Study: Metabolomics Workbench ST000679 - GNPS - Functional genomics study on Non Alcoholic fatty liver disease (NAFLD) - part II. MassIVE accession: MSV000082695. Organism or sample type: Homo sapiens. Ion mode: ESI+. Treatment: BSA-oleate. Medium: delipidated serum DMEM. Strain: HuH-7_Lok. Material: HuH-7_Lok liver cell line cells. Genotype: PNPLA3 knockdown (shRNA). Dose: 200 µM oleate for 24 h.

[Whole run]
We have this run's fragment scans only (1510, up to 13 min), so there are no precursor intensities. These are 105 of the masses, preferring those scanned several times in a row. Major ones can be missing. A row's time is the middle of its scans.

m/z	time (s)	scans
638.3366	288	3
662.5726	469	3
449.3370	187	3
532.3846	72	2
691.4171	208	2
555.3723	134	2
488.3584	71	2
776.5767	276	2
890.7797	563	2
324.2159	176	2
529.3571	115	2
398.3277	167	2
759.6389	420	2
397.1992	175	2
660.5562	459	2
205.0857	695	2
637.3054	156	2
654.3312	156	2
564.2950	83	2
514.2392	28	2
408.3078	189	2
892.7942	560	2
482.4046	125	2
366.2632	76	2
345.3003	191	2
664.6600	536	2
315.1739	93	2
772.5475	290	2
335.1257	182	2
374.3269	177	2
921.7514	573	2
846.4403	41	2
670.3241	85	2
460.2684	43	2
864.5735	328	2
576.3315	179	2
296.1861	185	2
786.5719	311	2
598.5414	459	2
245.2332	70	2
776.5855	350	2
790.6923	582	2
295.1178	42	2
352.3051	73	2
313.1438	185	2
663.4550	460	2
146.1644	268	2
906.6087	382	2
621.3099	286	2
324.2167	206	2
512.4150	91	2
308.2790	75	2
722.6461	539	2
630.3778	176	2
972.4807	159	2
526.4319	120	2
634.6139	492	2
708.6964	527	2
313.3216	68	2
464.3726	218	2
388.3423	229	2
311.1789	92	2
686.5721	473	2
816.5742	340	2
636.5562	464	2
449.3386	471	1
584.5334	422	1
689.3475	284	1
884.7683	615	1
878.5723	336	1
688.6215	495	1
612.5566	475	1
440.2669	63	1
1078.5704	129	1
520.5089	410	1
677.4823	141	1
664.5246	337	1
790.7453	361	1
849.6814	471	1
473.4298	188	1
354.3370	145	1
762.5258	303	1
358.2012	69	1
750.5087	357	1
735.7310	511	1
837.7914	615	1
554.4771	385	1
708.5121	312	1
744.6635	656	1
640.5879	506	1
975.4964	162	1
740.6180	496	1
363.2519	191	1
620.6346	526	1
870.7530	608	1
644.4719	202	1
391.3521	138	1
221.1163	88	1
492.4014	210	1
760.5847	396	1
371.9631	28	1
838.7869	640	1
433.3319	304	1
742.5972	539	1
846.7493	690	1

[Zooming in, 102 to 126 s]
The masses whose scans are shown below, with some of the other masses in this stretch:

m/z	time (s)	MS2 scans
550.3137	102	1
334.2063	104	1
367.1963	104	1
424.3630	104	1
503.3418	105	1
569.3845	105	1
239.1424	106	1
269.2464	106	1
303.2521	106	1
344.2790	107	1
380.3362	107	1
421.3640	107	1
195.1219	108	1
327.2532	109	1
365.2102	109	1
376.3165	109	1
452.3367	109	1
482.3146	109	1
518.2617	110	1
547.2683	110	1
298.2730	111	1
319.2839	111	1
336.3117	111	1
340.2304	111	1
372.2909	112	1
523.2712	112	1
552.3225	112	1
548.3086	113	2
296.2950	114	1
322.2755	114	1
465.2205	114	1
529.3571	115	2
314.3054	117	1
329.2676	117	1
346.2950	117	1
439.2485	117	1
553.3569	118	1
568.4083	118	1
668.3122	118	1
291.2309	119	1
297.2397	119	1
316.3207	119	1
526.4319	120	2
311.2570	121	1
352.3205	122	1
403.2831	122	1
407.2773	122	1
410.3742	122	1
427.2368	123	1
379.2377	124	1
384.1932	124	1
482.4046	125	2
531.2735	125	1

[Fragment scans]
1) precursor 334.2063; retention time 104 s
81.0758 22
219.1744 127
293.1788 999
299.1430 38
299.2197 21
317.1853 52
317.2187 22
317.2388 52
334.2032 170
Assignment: Ranked ion formulas (unconfirmed): C16H32NO4S+ 0.16.

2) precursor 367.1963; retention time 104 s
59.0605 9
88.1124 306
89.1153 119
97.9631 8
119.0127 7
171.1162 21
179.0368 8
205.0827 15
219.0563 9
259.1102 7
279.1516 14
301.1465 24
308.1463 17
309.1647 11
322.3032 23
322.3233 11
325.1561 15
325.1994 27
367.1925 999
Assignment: Small ions: 171.1162 C13H15+, 88.1124 C5H14N+.

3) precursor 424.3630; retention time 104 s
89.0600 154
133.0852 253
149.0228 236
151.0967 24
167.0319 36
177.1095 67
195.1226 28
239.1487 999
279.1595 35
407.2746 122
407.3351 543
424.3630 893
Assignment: Tentatively Laureth-5, CCCCCCCCCCCCOCCOCCOCCOCCOCCO or a related isomer (C22H46O6, [M+NH4]+).
Fragment ions:
  424.3630: precursor
  407.3351: C22H47O6+
  239.1487: C10H23O6+

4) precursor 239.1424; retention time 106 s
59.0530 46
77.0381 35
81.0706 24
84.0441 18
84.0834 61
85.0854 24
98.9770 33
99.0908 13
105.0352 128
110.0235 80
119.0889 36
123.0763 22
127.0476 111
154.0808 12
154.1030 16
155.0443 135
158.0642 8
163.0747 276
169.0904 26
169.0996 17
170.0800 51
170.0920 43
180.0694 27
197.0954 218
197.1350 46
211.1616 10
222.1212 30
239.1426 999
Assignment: Precursor loses C3H6 to 197.0954. Small ions: 81.0706 C6H9+, 77.0381 C6H5+.

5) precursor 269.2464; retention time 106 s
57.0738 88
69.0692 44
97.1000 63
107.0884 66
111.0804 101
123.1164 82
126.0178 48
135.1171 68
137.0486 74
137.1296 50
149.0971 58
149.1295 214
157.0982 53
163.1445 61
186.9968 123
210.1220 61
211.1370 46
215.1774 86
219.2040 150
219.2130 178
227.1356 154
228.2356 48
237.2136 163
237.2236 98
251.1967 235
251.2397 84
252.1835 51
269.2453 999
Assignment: Small ions: 123.1164 C9H15+, 69.0692 C5H9+.

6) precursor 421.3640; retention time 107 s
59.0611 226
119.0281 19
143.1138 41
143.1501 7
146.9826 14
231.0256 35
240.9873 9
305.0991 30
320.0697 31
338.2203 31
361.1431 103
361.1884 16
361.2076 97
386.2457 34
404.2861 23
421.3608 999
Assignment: Composition C22H49N2O5+; not identified further. Another ion of the same compound would help confirm this.

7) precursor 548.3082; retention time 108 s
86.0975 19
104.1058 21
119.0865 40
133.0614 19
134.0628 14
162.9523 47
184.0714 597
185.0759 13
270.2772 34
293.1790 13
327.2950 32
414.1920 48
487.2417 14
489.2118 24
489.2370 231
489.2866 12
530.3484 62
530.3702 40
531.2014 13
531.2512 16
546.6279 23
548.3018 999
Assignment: Precursor loses C3H9N to 489.2370. Small ions: 119.0865 C9H11+.

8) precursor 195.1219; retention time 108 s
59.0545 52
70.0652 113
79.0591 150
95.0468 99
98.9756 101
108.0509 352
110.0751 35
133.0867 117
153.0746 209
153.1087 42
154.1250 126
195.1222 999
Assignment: Precursor loses C3H6 to 153.0746. Small ions: 133.0867 C6H13O3+, 70.0652 C4H8N+. Possible markers: 133.0867 (polyethylene glycol unit), 70.0652 (proline immonium).

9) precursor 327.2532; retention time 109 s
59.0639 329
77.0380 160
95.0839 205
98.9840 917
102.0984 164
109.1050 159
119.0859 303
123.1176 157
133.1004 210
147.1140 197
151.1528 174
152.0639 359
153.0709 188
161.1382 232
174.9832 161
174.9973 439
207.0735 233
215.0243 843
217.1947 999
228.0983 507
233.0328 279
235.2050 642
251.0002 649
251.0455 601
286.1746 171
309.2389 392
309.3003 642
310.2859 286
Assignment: Composition C19H35O4+; not identified further.

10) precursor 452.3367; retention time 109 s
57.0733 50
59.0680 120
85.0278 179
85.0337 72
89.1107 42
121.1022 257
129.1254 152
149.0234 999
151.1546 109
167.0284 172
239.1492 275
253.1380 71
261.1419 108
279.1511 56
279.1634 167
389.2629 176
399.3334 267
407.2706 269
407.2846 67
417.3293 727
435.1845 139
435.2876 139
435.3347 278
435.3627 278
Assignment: Ion formula probably C26H46NO5+.

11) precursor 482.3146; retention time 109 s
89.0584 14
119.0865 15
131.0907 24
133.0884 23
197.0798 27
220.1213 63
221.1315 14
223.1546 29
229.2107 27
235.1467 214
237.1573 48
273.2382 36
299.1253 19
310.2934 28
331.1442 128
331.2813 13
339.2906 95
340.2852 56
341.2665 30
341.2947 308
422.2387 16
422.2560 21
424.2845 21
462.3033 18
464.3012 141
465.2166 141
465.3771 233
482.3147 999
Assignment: Probably LPE 18:1, C23H46NO7P, as [M+H]+. The selected precursor is its M+2 isotope peak.

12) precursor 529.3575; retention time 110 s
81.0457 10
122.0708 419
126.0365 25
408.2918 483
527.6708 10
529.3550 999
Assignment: C30H49N4O2S+; most likely C30H49N4O2S as [M]+. No structure assigned. Class: Diazines.
Fragment ions:
  529.3550: precursor
  126.0365: C6H8NS+
  122.0708: C6H8N3+
Chance of each structure for C30H49N4O2S [M]+:
  CCCCCCCCC=CCCCCCCCC(=O)OCCc1sc[n+](Cc2cnc(C)nc2N)c1C (in silico) 14%
  something else 86%

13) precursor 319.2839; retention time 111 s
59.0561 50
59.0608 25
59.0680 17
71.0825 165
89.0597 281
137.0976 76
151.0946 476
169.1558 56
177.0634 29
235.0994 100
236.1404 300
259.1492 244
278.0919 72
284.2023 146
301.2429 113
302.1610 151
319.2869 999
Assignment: Ion formula probably C18H39O4+. Another ion of the same compound would help confirm this.

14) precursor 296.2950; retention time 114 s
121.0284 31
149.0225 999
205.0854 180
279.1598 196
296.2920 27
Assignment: Composition C19H38NO+; not identified further. Another ion of the same compound would help confirm this. Much of the strong signal is not assigned to this ion.

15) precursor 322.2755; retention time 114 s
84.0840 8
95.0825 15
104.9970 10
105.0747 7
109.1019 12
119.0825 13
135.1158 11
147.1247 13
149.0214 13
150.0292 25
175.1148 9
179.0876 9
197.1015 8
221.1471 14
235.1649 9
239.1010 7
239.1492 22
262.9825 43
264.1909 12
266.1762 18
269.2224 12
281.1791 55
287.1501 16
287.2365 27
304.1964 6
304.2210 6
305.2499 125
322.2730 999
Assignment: Ion formula probably C20H36NO2+. A better scan would help confirm this.

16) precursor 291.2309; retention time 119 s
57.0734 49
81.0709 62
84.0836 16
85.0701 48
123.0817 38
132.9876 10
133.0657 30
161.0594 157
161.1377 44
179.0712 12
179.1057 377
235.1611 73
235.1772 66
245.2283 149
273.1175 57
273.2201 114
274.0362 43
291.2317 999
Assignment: Ion formula probably C19H31O2+.

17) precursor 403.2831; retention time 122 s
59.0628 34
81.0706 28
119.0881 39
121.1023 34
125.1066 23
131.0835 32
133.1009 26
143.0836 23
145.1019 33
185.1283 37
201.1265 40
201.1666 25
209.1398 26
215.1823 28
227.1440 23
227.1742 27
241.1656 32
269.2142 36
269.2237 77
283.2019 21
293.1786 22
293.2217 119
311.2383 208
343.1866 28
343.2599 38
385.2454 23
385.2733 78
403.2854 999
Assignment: Ion formula probably C25H39O4+.

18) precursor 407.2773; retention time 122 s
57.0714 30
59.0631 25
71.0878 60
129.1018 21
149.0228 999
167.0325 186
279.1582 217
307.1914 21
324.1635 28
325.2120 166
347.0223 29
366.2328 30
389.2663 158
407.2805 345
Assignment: Ion formula probably C24H39O5+. Another ion of the same compound would help confirm this.
Fragment ions:
  407.2805: precursor
  389.2663: C24H37O4+
  279.1582: C16H23O4+
  149.0228: C8H5O3+

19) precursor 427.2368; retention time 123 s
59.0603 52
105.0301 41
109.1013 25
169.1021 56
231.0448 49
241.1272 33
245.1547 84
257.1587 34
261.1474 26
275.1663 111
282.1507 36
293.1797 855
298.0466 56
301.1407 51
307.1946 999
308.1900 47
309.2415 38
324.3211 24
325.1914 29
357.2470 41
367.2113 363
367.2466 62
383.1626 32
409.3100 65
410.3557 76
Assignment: Small ions: 169.1021 C13H13+, 59.0603 C2H7N2+.

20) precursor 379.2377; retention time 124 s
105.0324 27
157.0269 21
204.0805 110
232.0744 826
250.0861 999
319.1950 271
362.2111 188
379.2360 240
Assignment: Octocrylene, CCCCC(CC)COC(=O)C(C#N)=C(c1ccccc1)c1ccccc1; C24H27NO2, [M+NH4]+. No standard was run. Class: Benzene and substituted derivatives.
Fragment ions:
  379.2360: precursor
  362.2111: C24H28NO2+
  319.1950: C22H25NO+•
  250.0861: C16H12NO2+ from *OC(=O)C(C#N)=C(c1ccccc1)c1ccccc1
  204.0805: C15H10N+ from *C(C#N)=C(c1ccccc1)c1ccccc1
Chance of each structure for C24H27NO2 [M+NH4]+:
  Octocrylene, CCCCC(CC)COC(=O)C(C#N)=C(c1ccccc1)c1ccccc1 93%
  something else 7%

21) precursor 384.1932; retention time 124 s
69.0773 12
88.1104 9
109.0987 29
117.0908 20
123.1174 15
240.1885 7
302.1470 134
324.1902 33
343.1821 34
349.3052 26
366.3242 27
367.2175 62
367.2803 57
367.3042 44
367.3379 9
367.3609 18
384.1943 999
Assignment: Elutes with scan 20, and together they fit one molecule, C24H27NO2, as [M+NH4]+ there and [M+Na]+ here. The ion is then C24H27NNaO2+.

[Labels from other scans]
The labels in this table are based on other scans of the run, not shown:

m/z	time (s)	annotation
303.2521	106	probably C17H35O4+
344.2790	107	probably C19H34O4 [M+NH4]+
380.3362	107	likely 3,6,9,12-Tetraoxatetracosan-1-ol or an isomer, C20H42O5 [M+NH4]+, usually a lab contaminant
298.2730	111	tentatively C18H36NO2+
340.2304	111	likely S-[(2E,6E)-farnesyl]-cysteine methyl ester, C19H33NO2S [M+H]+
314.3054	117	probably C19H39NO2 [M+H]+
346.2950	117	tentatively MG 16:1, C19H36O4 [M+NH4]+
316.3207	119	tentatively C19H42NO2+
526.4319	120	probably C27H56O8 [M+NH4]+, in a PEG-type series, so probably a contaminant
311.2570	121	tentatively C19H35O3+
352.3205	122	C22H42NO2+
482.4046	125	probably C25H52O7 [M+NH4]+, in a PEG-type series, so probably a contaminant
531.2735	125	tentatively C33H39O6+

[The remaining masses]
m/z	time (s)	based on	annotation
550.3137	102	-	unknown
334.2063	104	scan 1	unknown
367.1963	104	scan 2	unknown
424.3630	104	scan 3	tentatively Laureth-5 or an isomer, C22H46O6 [M+NH4]+, usually a lab contaminant
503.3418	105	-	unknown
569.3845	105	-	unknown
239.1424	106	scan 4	unknown
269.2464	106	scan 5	unknown
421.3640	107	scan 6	probably C22H49N2O5+
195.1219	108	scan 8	unknown
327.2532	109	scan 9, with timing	probably [M+H]+ of the molecule that gives 344.2790 (C19H34O4)
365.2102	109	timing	probably [M+K]+ of the molecule that gives 344.2790 (C19H34O4)
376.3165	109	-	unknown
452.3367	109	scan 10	tentatively C26H46NO5+
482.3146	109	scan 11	perhaps an isotope peak of C23H47NO7P+
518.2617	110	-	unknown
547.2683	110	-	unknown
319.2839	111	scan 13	tentatively C18H39O4+
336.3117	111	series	probably an ethoxylated polymer, in a series 44.026 Da apart in neutral mass
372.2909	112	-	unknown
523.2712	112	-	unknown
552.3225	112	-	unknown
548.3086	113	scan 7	unknown
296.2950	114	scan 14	probably C19H38NO+ (the spectrum may be mixed)
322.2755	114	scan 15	tentatively C20H36NO2+
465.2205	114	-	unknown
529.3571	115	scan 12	probably C30H49N4O2S [M]+
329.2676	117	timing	probably [M+H]+ of the molecule that gives 346.2950 (tentatively MG 16:1)
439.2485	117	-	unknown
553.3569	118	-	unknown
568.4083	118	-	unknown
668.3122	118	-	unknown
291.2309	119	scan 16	tentatively C19H31O2+
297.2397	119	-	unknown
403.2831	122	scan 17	tentatively C25H39O4+
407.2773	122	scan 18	tentatively C24H39O5+
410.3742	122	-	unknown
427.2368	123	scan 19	unknown
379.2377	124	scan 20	Octocrylene, C24H27NO2 [M+NH4]+, usually a lab contaminant
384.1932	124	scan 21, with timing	probably [M+Na]+ of the molecule that gives 379.2377 (Octocrylene), usually a lab contaminant

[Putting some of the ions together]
- At 107 s, 3 masses probably come from one molecule, C19H34O4: 344.2790 [M+NH4]+, 327.2532 [M+H]+ and 365.2102 [M+K]+.
- At 117 s, 2 masses probably come from one molecule, tentatively MG 16:1 (C19H36O4): 346.2950 [M+NH4]+ and 329.2676 [M+H]+.
- At 124 s, 2 masses probably come from one molecule, Octocrylene (C24H27NO2), usually a lab contaminant: 379.2377 [M+NH4]+ and 384.1932 [M+Na]+.